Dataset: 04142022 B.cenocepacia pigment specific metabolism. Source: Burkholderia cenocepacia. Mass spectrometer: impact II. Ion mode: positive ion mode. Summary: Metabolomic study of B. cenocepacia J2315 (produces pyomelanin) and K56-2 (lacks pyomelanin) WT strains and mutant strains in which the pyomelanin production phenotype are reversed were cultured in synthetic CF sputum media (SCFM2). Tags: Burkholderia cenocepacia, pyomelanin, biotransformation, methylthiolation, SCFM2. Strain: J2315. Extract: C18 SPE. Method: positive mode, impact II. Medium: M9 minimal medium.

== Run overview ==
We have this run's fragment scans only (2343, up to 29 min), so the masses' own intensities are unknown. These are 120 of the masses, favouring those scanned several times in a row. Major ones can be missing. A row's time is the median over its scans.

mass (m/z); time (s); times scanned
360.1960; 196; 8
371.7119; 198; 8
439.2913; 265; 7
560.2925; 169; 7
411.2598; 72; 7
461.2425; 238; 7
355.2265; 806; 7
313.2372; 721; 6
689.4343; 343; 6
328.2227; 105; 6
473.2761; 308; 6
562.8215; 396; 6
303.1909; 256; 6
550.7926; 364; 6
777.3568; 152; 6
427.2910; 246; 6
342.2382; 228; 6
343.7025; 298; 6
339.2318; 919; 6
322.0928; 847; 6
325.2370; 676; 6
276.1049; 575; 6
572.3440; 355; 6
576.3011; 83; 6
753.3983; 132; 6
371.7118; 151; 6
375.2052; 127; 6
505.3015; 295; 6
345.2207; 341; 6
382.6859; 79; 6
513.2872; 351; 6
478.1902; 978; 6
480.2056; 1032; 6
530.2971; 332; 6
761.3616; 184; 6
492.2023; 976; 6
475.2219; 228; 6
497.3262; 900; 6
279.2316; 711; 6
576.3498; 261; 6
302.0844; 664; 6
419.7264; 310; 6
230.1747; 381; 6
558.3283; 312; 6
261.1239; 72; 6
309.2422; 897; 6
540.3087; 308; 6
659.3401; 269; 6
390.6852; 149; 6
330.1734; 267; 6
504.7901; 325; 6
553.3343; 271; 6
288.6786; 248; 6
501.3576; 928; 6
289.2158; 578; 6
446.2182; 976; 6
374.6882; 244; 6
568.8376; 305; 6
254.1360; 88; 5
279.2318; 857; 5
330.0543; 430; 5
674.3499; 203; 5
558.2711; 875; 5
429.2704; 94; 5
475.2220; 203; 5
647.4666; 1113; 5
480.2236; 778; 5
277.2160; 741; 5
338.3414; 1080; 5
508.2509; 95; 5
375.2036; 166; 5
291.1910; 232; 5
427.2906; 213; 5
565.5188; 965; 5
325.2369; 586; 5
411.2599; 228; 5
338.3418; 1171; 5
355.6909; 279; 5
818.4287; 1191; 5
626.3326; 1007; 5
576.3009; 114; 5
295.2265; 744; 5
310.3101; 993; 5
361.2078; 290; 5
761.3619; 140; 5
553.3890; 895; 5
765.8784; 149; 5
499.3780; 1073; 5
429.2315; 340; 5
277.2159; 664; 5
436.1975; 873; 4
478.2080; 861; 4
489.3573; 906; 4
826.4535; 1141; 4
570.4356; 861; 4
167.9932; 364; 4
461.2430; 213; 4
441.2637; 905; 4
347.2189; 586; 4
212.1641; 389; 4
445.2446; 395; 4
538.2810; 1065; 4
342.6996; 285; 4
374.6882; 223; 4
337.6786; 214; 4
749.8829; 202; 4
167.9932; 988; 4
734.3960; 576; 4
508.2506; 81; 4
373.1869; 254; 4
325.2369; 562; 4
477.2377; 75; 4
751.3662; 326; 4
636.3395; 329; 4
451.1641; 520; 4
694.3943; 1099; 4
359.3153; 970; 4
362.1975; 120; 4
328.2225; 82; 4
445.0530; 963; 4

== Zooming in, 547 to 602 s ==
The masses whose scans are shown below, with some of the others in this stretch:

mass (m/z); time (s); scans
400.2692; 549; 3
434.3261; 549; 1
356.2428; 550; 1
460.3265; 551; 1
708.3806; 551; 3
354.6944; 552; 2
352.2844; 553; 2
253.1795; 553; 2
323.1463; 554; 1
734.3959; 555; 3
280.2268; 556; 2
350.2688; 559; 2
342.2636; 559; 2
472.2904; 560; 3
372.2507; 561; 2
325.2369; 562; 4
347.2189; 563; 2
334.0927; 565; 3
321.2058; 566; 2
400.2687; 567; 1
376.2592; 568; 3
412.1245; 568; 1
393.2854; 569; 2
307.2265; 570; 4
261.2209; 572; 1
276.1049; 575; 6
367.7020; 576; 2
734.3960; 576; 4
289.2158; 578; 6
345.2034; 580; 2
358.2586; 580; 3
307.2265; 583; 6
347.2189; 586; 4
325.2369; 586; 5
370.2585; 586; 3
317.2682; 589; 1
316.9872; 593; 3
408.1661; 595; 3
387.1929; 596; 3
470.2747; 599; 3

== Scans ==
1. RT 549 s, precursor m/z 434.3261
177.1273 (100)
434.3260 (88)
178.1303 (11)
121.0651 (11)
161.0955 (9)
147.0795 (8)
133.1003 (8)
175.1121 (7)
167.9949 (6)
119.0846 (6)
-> Tentative composition C26H44NO4+. Confidence 0.76.
Peak assignments:
119.0846 C9H11+
121.0651 C8H9O+
133.1003 C10H13+
147.0795 C10H11O+
161.0955 C11H13O+
175.1121 C12H15O+
177.1273 C12H17O+
434.3260 C26H44NO4+ (precursor)

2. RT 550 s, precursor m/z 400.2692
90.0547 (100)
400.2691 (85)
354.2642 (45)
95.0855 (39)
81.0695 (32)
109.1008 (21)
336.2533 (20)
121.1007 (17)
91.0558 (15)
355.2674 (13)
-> Ion C21H38NO6+, likely [M+H]+ of C21H37NO6; structure open. Confidence 0.82.
Peak assignments:
81.0695 C6H9+
90.0547 C3H8NO2+
95.0855 C7H11+
109.1008 C8H13+
121.1007 C9H13+
336.2533 C20H34NO3+ (CH2O2 + H2O lost)
354.2642 C20H36NO4+ (CH2O2 lost)
400.2691 C21H38NO6+ (precursor)

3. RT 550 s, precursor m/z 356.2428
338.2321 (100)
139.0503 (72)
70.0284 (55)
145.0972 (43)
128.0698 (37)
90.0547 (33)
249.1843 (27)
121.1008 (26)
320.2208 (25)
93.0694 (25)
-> Ion C19H34NO5+, likely [M+H]+ of C19H33NO5; structure open. Confidence 0.93.
Peak assignments:
70.0284 C3H4NO+
90.0547 C3H8NO2+
93.0694 C7H9+
121.1008 C9H13+
128.0698 C6H10NO2+
249.1843 C16H25O2+ (C3H9NO3 lost)
320.2208 C19H30NO3+ (2 H2O lost)
338.2321 C19H32NO4+ (H2O lost)

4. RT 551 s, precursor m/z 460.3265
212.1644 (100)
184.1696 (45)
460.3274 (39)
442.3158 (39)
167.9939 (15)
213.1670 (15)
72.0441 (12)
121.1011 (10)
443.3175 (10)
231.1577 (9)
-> Best formula C24H45NO7 as [M+H]+; not identified further.
Peak assignments:
72.0441 C3H6NO+
121.1011 C9H13+
184.1696 C11H22NO+
212.1644 C12H22NO2+
231.1577 C12H23O4+
442.3158 C24H44NO6+ (H2O lost)
460.3274 C24H46NO7+ (precursor)

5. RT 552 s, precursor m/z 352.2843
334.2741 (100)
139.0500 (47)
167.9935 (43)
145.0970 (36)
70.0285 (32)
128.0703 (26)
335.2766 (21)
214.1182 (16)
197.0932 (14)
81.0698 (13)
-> Composition C21H38NO3+; not identified further. Confidence 0.99.
Peak assignments:
70.0285 C3H4NO+
81.0698 C6H9+
128.0703 C6H10NO2+
334.2741 C21H36NO2+ (H2O lost)

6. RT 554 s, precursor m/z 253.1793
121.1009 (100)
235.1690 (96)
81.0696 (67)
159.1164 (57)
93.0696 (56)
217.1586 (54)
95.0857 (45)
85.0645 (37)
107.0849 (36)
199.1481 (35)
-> Ion C15H25O3+, likely [M+H]+ of C15H24O3; structure open. Confidence 0.93.
Ranked candidates for C15H24O3 [M+H]+:
0.15 tricinonoic acid, C=C(C=CC(CCC(C)=O)C(C)C)CCC(=O)O
0.08 7-methylidene-10-oxo-4-propan-2-ylundec-5-enoic acid, C=C(C=CC(CCC(=O)O)C(C)C)CCC(C)=O
0.77 not listed
Peak assignments:
81.0696 C6H9+ (C9H16O3 lost)
85.0645 C5H9O+ (C10H16O2 lost)
93.0696 C7H9+ (C8H16O3 lost)
95.0857 C7H11+ (C8H14O3 lost)
107.0849 C8H11+ (C7H14O3 lost)
121.1009 C9H13+ (C6H12O3 lost)
159.1164 C12H15+
199.1481 C15H19+ (3 H2O lost)
217.1586 C15H21O+ (2 H2O lost)
235.1690 C15H23O2+ (H2O lost)

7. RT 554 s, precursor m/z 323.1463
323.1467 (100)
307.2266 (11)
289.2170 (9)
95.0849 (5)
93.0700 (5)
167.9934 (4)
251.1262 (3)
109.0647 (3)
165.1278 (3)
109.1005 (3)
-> Tentative composition C15H24NaO6+. This spectrum alone may not be enough to confirm it. Confidence 0.65.
Peak assignments:
93.0700 C7H9+
95.0849 C7H11+
109.0647 C7H9O+
109.1005 C8H13+
165.1278 C11H17O+ (C4H7NaO5 lost)
251.1262 C14H19O4+
323.1467 C15H24NaO6+ (precursor)

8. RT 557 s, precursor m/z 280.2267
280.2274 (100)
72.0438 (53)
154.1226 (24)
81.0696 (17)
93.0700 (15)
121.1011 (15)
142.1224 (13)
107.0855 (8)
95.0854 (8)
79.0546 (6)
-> Composition C17H30NO2+; not identified further. Confidence 0.99.
Peak assignments:
72.0438 C3H6NO+
79.0546 C6H7+
81.0696 C6H9+ (C11H21NO2 lost)
93.0700 C7H9+ (C10H21NO2 lost)
95.0854 C7H11+ (C10H19NO2 lost)
107.0855 C8H11+ (C9H19NO2 lost)
121.1011 C9H13+ (C8H17NO2 lost)
142.1224 C8H16NO+ (C9H14O lost)
154.1226 C9H16NO+ (C8H14O lost)
280.2274 C17H30NO2+ (precursor)

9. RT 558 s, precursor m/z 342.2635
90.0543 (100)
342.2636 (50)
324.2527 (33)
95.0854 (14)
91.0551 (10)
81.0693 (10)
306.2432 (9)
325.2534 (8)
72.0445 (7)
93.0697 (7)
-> Composition C19H36NO4+; not identified further. Confidence 1.00.
Peak assignments:
72.0445 C3H6NO+
81.0693 C6H9+
90.0543 C3H8NO2+
93.0697 C7H9+
95.0854 C7H11+
306.2432 C19H32NO2+ (2 H2O lost)
324.2527 C19H34NO3+ (H2O lost)
342.2636 C19H36NO4+ (precursor)

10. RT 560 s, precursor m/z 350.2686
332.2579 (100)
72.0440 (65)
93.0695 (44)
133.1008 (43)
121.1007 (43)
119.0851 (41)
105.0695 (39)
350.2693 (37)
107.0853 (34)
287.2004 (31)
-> Composition C21H36NO3+; not identified further. Confidence 1.00.
Peak assignments:
72.0440 C3H6NO+
93.0695 C7H9+
105.0695 C8H9+
107.0853 C8H11+
119.0851 C9H11+
121.1007 C9H13+
133.1008 C10H13+
287.2004 C19H27O2+
332.2579 C21H34NO2+ (H2O lost)
350.2693 C21H36NO3+ (precursor)

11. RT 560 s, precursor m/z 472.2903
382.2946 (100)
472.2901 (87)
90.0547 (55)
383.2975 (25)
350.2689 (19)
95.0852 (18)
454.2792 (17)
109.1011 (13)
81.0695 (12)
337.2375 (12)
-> Composition C24H42NO8+; not identified further. Confidence 0.94. Likely class: Carboxylic acids and derivatives.
Peak assignments:
81.0695 C6H9+
90.0547 C3H8NO2+
95.0852 C7H11+
109.1011 C8H13+
337.2375 C20H33O4+ (C4H9NO4 lost)
350.2689 C21H36NO3+ (C3H6O5 lost)
382.2946 C22H40NO4+ (C2H2O4 lost)
454.2792 C24H40NO7+ (H2O lost)
472.2901 C24H42NO8+ (precursor)

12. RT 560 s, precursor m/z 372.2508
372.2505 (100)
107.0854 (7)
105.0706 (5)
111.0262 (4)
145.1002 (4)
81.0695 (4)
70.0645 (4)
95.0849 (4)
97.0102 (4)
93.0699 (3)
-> Ion C21H35NNaO3+, likely [M+Na]+ of C21H35NO3; structure open. Another ion of the same compound would help confirm this. Confidence 0.86.
Peak assignments:
70.0645 C4H8N+
81.0695 C6H9+
93.0699 C7H9+
95.0849 C7H11+
105.0706 C8H9+
107.0854 C8H11+
145.1002 C11H13+
372.2505 C21H35NNaO3+ (precursor)

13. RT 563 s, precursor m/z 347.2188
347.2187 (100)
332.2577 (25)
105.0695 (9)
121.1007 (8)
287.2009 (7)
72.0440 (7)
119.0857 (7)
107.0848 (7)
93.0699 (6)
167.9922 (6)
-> Ion C19H32NaO4+, likely [M+Na]+ of C19H32O4; structure open. Another ion of the same compound would help confirm this. Confidence 0.88.
Peak assignments:
93.0699 C7H9+
105.0695 C8H9+
107.0848 C8H11+
119.0857 C9H11+
121.1007 C9H13+
287.2009 C19H27O2+
347.2187 C19H32NaO4+ (precursor)

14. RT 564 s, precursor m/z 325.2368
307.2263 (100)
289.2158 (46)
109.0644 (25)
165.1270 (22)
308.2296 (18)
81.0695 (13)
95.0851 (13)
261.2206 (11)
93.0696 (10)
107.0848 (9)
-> Appears at about the same time as scan 13, and the two masses fit one molecule, C19H32O4, as [M+Na]+ there and [M+H]+ here. That would make the ion C19H33O4+.
Peak assignments:
81.0695 C6H9+
93.0696 C7H9+
95.0851 C7H11+
107.0848 C8H11+
109.0644 C7H9O+
165.1270 C11H17O+ (C8H16O3 lost)
261.2206 C18H29O+ (CH2O2 + H2O lost)
289.2158 C19H29O2+ (2 H2O lost)
307.2263 C19H31O3+ (H2O lost)

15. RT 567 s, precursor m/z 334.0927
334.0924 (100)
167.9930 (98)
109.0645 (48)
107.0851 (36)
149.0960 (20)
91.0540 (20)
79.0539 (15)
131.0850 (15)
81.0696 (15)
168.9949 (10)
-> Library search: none. Formula candidates: C11H21NNaO7S+ 0.31; C16H16NO7+ 0.20. Small ions: 149.0960 C10H13O+, 131.0850 C10H11+, 109.0645 C7H9O+, 107.0851 C8H11+, 91.0540 C7H7+, 81.0696 C6H9+, 79.0539 C6H7+. Possible markers: 91.0540 (benzyl or tropylium).

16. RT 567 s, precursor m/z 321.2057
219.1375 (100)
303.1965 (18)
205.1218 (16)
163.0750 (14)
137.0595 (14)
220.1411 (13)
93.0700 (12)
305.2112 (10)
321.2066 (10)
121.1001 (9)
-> Composition C19H29O4+; not identified further. Confidence 1.00.
Peak assignments:
93.0700 C7H9+
121.1001 C9H13+
137.0595 C8H9O2+ (C11H20O2 lost)
163.0750 C10H11O2+ (C9H18O2 lost)
205.1218 C13H17O2+ (C6H12O2 lost)
219.1375 C14H19O2+ (C5H10O2 lost)
321.2066 C19H29O4+ (precursor)

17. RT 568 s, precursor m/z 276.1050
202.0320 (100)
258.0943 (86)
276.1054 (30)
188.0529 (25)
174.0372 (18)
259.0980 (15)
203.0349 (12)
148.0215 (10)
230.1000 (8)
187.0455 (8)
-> Ion C15H18NO2S+, likely [M+H]+ of C15H17NO2S; structure open. Confidence 0.99. Likely class: Benzothiazoles.
Peak assignments:
148.0215 C8H6NS+ (C7H12O2 lost)
174.0372 C10H8NS+ (C5H10O2 lost)
188.0529 C11H10NS+ (C4H8O2 lost)
202.0320 C11H8NOS+ (C4H10O lost)
230.1000 C14H16NS+ (CH2O2 lost)
258.0943 C15H16NOS+ (H2O lost)
276.1054 C15H18NO2S+ (precursor)

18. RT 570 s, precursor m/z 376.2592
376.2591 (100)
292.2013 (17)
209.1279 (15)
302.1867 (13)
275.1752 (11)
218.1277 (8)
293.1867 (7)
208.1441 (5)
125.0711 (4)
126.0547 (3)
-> Composition C21H34N3O3+; not identified further. Confidence 0.94. Likely class: Benzene and substituted derivatives.
Peak assignments:
125.0711 C6H9N2O+
126.0547 C6H8NO2+
208.1441 C11H18N3O+ (C10H16O2 lost)
209.1279 C11H17N2O2+ (C10H17NO lost)
218.1277 C12H16N3O+ (C9H18O2 lost)
275.1752 C16H23N2O2+ (C5H11NO lost)
292.2013 C16H26N3O2+ (C5H8O lost)
376.2591 C21H34N3O3+ (precursor)

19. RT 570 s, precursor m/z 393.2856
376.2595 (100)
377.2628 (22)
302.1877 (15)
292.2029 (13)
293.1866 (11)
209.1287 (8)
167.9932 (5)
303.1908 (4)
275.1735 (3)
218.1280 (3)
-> Tentatively CC(C)(C)C(=O)Nc1cc(NC(=O)C(C)(C)C)cc(NC(=O)C(C)(C)C)c1 (C21H33N3O3, [M+NH4]+). Confidence 0.67. Likely class: Benzene and substituted derivatives.
Ranked candidates for C21H33N3O3 [M+NH4]+:
0.67 CC(C)(C)C(=O)Nc1cc(NC(=O)C(C)(C)C)cc(NC(=O)C(C)(C)C)c1
0.05 N-[3,5-bis(2-methylbutanoylamino)phenyl]-2-methylbutanamide, CCC(C)C(=O)Nc1cc(NC(=O)C(C)CC)cc(NC(=O)C(C)CC)c1
0.28 not listed
Peak assignments:
209.1287 C11H17N2O2+ (C10H20N2O lost)
292.2029 C18H28O3+•
302.1877 C19H26O3+•
376.2595 C21H34N3O3+ (NH3 lost)

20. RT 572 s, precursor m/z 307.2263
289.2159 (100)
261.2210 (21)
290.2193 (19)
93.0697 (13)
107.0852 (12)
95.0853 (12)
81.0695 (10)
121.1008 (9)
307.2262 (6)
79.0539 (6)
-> Composition C19H31O3+; not identified further. Confidence 1.00.
Peak assignments:
79.0539 C6H7+
81.0695 C6H9+
93.0697 C7H9+
95.0853 C7H11+
107.0852 C8H11+
121.1008 C9H13+ (C10H18O3 lost)
261.2210 C18H29O+ (CH2O2 lost)
289.2159 C19H29O2+ (H2O lost)
307.2262 C19H31O3+ (precursor)

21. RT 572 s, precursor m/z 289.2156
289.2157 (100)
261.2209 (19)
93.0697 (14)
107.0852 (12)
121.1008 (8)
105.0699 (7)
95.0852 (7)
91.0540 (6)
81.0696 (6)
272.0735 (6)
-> Composition C19H29O2+; not identified further. Confidence 1.00.
Peak assignments:
81.0696 C6H9+
91.0540 C7H7+ (C12H22O2 lost)
93.0697 C7H9+ (C12H20O2 lost)
95.0852 C7H11+ (C12H18O2 lost)
105.0699 C8H9+ (C11H20O2 lost)
107.0852 C8H11+ (C11H18O2 lost)
121.1008 C9H13+ (C10H16O2 lost)
261.2209 C18H29O+ (CO lost)
289.2157 C19H29O2+ (precursor)

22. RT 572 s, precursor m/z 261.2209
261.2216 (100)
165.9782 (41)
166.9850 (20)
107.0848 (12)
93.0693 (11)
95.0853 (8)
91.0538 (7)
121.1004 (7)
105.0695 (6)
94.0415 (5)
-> Tentative composition C18H29O+. This spectrum alone may not be enough to confirm it.

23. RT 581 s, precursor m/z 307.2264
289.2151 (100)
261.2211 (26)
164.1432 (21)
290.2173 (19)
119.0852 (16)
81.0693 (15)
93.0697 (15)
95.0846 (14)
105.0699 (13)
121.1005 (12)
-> Formula only (level 4): ion C19H31O3+; adduct uncertain.
Peak assignments:
81.0693 C6H9+
93.0697 C7H9+
95.0846 C7H11+
105.0699 C8H9+
119.0852 C9H11+ (C10H20O3 lost)
121.1005 C9H13+ (C10H18O3 lost)
261.2211 C18H29O+ (CH2O2 lost)
289.2151 C19H29O2+ (H2O lost)

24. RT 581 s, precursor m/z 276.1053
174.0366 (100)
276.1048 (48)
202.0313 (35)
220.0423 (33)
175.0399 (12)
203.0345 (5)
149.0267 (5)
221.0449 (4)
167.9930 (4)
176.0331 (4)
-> Ion C15H18NO2S+, likely [M+H]+ of C15H17NO2S; structure open. Confidence 0.91.
Ranked candidates for C15H17NO2S [M+H]+:
0.15 CCCCOC(=O)CSc1cccc2cccnc12 (in silico)
0.85 not listed
Peak assignments:
174.0366 C10H8NS+ (C5H10O2 lost)
202.0313 C11H8NOS+ (C4H10O lost)
220.0423 C11H10NO2S+ (C4H8 lost)
276.1048 C15H18NO2S+ (precursor)

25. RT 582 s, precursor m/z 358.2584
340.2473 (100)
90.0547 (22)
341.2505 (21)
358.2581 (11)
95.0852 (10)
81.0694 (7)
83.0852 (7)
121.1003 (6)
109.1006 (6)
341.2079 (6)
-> Ion C19H36NO5+, likely [M+H]+ of C19H35NO5; structure open. Confidence 0.98.
Ranked candidates for C19H35NO5 [M+H]+:
0.17 O=C(O)CCCCCCCCCCCCCCC(=O)NCCC(=O)O (in silico)
0.83 not listed
Peak assignments:
81.0694 C6H9+
83.0852 C6H11+
90.0547 C3H8NO2+
95.0852 C7H11+
109.1006 C8H13+
121.1003 C9H13+
340.2473 C19H34NO4+ (H2O lost)
358.2581 C19H36NO5+ (precursor)

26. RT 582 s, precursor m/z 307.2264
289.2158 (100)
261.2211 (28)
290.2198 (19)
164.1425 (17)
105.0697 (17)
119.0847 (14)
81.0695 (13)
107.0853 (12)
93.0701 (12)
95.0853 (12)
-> Composition C19H31O3+; not identified further. Confidence 1.00.
Peak assignments:
81.0695 C6H9+
93.0701 C7H9+
95.0853 C7H11+
105.0697 C8H9+
107.0853 C8H11+
119.0847 C9H11+ (C10H20O3 lost)
261.2211 C18H29O+ (CH2O2 lost)
289.2158 C19H29O2+ (H2O lost)

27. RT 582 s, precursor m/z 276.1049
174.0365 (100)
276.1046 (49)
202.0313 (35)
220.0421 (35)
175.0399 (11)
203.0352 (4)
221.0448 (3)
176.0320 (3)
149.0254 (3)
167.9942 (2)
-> Ion C15H18NO2S+, likely [M+H]+ of C15H17NO2S; structure open. Confidence 0.91.
Ranked candidates for C15H17NO2S [M+H]+:
0.15 CCCCOC(=O)CSc1cccc2cccnc12 (in silico)
0.85 not listed
Peak assignments:
174.0365 C10H8NS+ (C5H10O2 lost)
202.0313 C11H8NOS+ (C4H10O lost)
220.0421 C11H10NO2S+ (C4H8 lost)
276.1046 C15H18NO2S+ (precursor)

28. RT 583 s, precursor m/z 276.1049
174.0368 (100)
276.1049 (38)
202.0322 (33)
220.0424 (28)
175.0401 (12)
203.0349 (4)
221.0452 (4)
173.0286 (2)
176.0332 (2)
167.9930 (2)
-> Ion C15H18NO2S+, likely [M+H]+ of C15H17NO2S; structure open. Confidence 0.91.
Ranked candidates for C15H17NO2S [M+H]+:
0.15 CCCCOC(=O)CSc1cccc2cccnc12 (in silico)
0.85 not listed
Peak assignments:
174.0368 C10H8NS+ (C5H10O2 lost)
202.0322 C11H8NOS+ (C4H10O lost)
220.0424 C11H10NO2S+ (C4H8 lost)
276.1049 C15H18NO2S+ (precursor)

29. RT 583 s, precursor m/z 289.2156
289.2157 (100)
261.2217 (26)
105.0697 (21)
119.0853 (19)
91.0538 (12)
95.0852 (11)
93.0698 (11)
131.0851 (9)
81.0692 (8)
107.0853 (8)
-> Composition C19H29O2+; not identified further. Confidence 1.00.
Peak assignments:
81.0692 C6H9+
91.0538 C7H7+ (C12H22O2 lost)
93.0698 C7H9+ (C12H20O2 lost)
95.0852 C7H11+ (C12H18O2 lost)
105.0697 C8H9+ (C11H20O2 lost)
107.0853 C8H11+ (C11H18O2 lost)
119.0853 C9H11+ (C10H18O2 lost)
131.0851 C10H11+ (C9H18O2 lost)
261.2217 C18H29O+ (CO lost)
289.2157 C19H29O2+ (precursor)

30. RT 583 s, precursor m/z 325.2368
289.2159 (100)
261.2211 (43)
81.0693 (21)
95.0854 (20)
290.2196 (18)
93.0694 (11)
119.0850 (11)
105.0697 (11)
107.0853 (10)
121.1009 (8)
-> Ion C19H33O4+, likely [M+H]+ of C19H32O4; structure open. Confidence 0.93.
Peak assignments:
81.0693 C6H9+
93.0694 C7H9+
95.0854 C7H11+
105.0697 C8H9+
107.0853 C8H11+
119.0850 C9H11+
121.1009 C9H13+
261.2211 C18H29O+ (CH2O2 + H2O lost)
289.2159 C19H29O2+ (2 H2O lost)

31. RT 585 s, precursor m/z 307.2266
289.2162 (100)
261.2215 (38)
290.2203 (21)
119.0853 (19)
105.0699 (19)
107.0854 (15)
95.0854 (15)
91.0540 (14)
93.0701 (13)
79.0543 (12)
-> Composition C19H31O3+; not identified further. Confidence 1.00.
Peak assignments:
79.0543 C6H7+
91.0540 C7H7+
93.0701 C7H9+
95.0854 C7H11+
105.0699 C8H9+
107.0854 C8H11+
119.0853 C9H11+ (C10H20O3 lost)
261.2215 C18H29O+ (CH2O2 lost)
289.2162 C19H29O2+ (H2O lost)

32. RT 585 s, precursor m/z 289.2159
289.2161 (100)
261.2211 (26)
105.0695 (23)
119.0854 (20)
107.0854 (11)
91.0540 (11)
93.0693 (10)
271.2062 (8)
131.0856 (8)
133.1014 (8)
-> Composition C19H29O2+; not identified further. Confidence 1.00.
Peak assignments:
91.0540 C7H7+ (C12H22O2 lost)
93.0693 C7H9+ (C12H20O2 lost)
105.0695 C8H9+ (C11H20O2 lost)
107.0854 C8H11+ (C11H18O2 lost)
119.0854 C9H11+ (C10H18O2 lost)
131.0856 C10H11+ (C9H18O2 lost)
133.1014 C10H13+ (C9H16O2 lost)
261.2211 C18H29O+ (CO lost)
289.2161 C19H29O2+ (precursor)

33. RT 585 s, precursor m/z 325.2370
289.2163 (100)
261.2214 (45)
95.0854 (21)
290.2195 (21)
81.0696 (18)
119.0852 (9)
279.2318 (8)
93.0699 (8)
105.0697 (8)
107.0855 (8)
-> Ion C19H33O4+, likely [M+H]+ of C19H32O4; structure open. Confidence 0.93.
Peak assignments:
81.0696 C6H9+
93.0699 C7H9+
95.0854 C7H11+
105.0697 C8H9+
107.0855 C8H11+
119.0852 C9H11+
261.2214 C18H29O+ (CH2O2 + H2O lost)
279.2318 C18H31O2+ (CH2O2 lost)
289.2163 C19H29O2+ (2 H2O lost)

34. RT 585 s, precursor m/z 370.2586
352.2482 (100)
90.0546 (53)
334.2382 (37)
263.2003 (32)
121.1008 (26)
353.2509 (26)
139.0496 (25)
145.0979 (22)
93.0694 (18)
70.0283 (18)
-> Composition C20H36NO5+; not identified further. Confidence 0.99.
Peak assignments:
70.0283 C3H4NO+
90.0546 C3H8NO2+
93.0694 C7H9+
121.1008 C9H13+
263.2003 C17H27O2+ (C3H9NO3 lost)
334.2382 C20H32NO3+ (2 H2O lost)
352.2482 C20H34NO4+ (H2O lost)

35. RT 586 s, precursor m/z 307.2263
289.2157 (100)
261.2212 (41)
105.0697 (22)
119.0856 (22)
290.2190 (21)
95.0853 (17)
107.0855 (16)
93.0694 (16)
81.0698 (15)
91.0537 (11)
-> Composition C19H31O3+; not identified further. Confidence 1.00.
Peak assignments:
81.0698 C6H9+
91.0537 C7H7+
93.0694 C7H9+
95.0853 C7H11+
105.0697 C8H9+
107.0855 C8H11+
119.0856 C9H11+ (C10H20O3 lost)
261.2212 C18H29O+ (CH2O2 lost)
289.2157 C19H29O2+ (H2O lost)

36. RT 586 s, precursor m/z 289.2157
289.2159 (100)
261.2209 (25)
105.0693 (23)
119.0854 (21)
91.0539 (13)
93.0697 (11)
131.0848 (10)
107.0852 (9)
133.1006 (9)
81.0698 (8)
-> Composition C19H29O2+; not identified further. Confidence 1.00.
Peak assignments:
81.0698 C6H9+
91.0539 C7H7+ (C12H22O2 lost)
93.0697 C7H9+ (C12H20O2 lost)
105.0693 C8H9+ (C11H20O2 lost)
107.0852 C8H11+ (C11H18O2 lost)
119.0854 C9H11+ (C10H18O2 lost)
131.0848 C10H11+ (C9H18O2 lost)
133.1006 C10H13+ (C9H16O2 lost)
261.2209 C18H29O+ (CO lost)
289.2159 C19H29O2+ (precursor)

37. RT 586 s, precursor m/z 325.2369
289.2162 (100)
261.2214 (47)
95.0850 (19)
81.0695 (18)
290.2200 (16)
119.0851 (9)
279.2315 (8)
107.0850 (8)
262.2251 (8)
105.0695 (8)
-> Ion C19H33O4+, likely [M+H]+ of C19H32O4; structure open. Confidence 0.93.
Peak assignments:
81.0695 C6H9+
95.0850 C7H11+
105.0695 C8H9+
107.0850 C8H11+
119.0851 C9H11+
261.2214 C18H29O+ (CH2O2 + H2O lost)
279.2315 C18H31O2+ (CH2O2 lost)
289.2162 C19H29O2+ (2 H2O lost)

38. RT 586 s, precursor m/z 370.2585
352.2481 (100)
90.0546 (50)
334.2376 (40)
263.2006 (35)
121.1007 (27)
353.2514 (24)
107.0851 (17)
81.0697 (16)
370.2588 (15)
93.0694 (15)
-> Composition C20H36NO5+; not identified further. Confidence 0.99.
Peak assignments:
81.0697 C6H9+
90.0546 C3H8NO2+
93.0694 C7H9+
107.0851 C8H11+
121.1007 C9H13+
263.2006 C17H27O2+ (C3H9NO3 lost)
334.2376 C20H32NO3+ (2 H2O lost)
352.2481 C20H34NO4+ (H2O lost)
370.2588 C20H36NO5+ (precursor)

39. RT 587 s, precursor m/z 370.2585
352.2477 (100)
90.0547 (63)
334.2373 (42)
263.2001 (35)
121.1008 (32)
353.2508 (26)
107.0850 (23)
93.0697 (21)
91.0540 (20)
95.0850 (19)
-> Composition C20H36NO5+; not identified further. Confidence 0.99.
Peak assignments:
90.0547 C3H8NO2+
91.0540 C7H7+
93.0697 C7H9+
95.0850 C7H11+
107.0850 C8H11+
121.1008 C9H13+
263.2001 C17H27O2+ (C3H9NO3 lost)
334.2373 C20H32NO3+ (2 H2O lost)
352.2477 C20H34NO4+ (H2O lost)

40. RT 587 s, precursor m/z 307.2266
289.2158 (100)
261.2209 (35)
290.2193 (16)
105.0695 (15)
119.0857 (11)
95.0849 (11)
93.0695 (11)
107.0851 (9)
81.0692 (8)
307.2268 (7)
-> Composition C19H31O3+; not identified further. Confidence 1.00.
Peak assignments:
81.0692 C6H9+
93.0695 C7H9+
95.0849 C7H11+
105.0695 C8H9+
107.0851 C8H11+
119.0857 C9H11+ (C10H20O3 lost)
261.2209 C18H29O+ (CH2O2 lost)
289.2158 C19H29O2+ (H2O lost)
307.2268 C19H31O3+ (precursor)

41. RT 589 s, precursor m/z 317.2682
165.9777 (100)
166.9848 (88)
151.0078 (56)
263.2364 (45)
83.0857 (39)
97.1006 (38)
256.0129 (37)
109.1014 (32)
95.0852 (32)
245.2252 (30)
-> Ion C18H37O4+, likely [M+H]+ of C18H36O4; structure open. Confidence 0.76. Likely class: Fatty Acyls.
Ranked candidates for C18H36O4 [M+H]+:
0.04 9,18-dihydroxyoctadecanoic acid, O=C(O)CCCCCCCC(O)CCCCCCCCCO
0.04 12,18-dihydroxyoctadecanoate, O=C(O)CCCCCCCCCCC(O)CCCCCCO
0.03 3,18-dihydroxyoctadecanoate, O=C(O)CC(O)CCCCCCCCCCCCCCCO
0.89 not listed
Peak assignments:
83.0857 C6H11+
95.0852 C7H11+
97.1006 C7H13+
109.1014 C8H13+
245.2252 C18H29+
263.2364 C18H31O+ (3 H2O lost)

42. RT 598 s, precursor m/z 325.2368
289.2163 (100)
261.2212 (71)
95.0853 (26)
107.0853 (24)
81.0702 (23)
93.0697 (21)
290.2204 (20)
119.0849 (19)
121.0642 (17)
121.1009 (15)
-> Ion C19H33O4+, likely [M+H]+ of C19H32O4; structure open. Confidence 0.93.
Peak assignments:
81.0702 C6H9+
93.0697 C7H9+
95.0853 C7H11+
107.0853 C8H11+
119.0849 C9H11+
121.0642 C8H9O+
121.1009 C9H13+
261.2212 C18H29O+ (CH2O2 + H2O lost)
289.2163 C19H29O2+ (2 H2O lost)

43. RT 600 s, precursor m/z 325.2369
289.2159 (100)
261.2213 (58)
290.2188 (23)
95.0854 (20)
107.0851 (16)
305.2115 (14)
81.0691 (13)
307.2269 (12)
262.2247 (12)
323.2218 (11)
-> Composition C19H33O4+; not identified further. Confidence 1.00.
Peak assignments:
81.0691 C6H9+
95.0854 C7H11+
107.0851 C8H11+
261.2213 C18H29O+ (CH2O2 + H2O lost)
289.2159 C19H29O2+ (2 H2O lost)
307.2269 C19H31O3+ (H2O lost)

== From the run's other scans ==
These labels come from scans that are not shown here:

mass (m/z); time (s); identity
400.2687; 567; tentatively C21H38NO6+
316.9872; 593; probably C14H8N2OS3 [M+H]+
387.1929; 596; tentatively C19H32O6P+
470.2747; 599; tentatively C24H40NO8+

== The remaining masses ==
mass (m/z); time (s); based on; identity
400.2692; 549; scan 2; probably C21H37NO6 [M+H]+
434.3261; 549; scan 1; tentatively C26H44NO4+
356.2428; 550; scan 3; probably C19H33NO5 [M+H]+
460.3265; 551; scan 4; probably C24H45NO7 [M+H]+
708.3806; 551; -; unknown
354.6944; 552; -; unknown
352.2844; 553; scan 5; C21H38NO3+
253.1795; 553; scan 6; probably C15H24O3 [M+H]+
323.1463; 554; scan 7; tentatively C15H24NaO6+
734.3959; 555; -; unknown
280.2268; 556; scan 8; C17H30NO2+
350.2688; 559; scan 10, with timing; probably [M+H]+ of the molecule that gives 372.2507 (C21H35NO3)
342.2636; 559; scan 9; C19H36NO4+
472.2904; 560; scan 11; C24H42NO8+
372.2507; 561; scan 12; probably C21H35NO3 [M+Na]+
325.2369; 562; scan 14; probably C19H32O4 [M+H]+
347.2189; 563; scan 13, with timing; probably [M+Na]+ of the molecule that gives 325.2369 (C19H32O4)
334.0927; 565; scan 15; unknown
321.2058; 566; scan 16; C19H29O4+
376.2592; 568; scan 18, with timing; probably [M+H]+ of the molecule that gives 393.2854 (C21H33N3O3), usually a lab contaminant
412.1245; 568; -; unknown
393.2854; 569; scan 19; tentatively CC(C)(C)C(=O)Nc1cc(NC(=O)C(C)(C)C)cc(NC(=O)C(C)(C)C)c1, C21H33N3O3 [M+NH4]+, usually a lab contaminant
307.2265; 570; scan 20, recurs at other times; C19H31O3+ (perhaps background, or a peak's tail)
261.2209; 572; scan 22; tentatively C18H29O+
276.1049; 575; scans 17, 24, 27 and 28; probably C15H17NO2S [M+H]+
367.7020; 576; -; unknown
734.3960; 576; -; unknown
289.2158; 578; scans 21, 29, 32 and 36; C19H29O2+
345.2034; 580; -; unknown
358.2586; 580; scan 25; probably C19H35NO5 [M+H]+
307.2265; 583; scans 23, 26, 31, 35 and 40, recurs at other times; C19H31O3+ (perhaps background, or a peak's tail)
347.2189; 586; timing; probably [M+Na]+ of the molecule that gives 325.2369 (C19H32O4)
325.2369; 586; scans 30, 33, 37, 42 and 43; probably C19H32O4 [M+H]+
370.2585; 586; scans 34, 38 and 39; C20H36NO5+
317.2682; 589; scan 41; probably C18H36O4 [M+H]+
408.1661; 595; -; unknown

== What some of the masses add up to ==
- At 561 s, 2 masses probably come from one molecule, C21H35NO3: 372.2507 [M+Na]+ and 350.2688 [M+H]+.
- At 562 s, 2 masses probably come from one molecule, C19H32O4: 325.2369 [M+H]+ and 347.2189 [M+Na]+.
- At 569 s, 2 masses probably come from one molecule, tentatively CC(C)(C)C(=O)Nc1cc(NC(=O)C(C)(C)C)cc(NC(=O)C(C)(C)C)c1 (C21H33N3O3), usually a lab contaminant: 393.2854 [M+NH4]+ and 376.2592 [M+H]+.
- At 586 s, 2 masses probably come from one molecule, C19H32O4: 325.2369 [M+H]+ and 347.2189 [M+Na]+.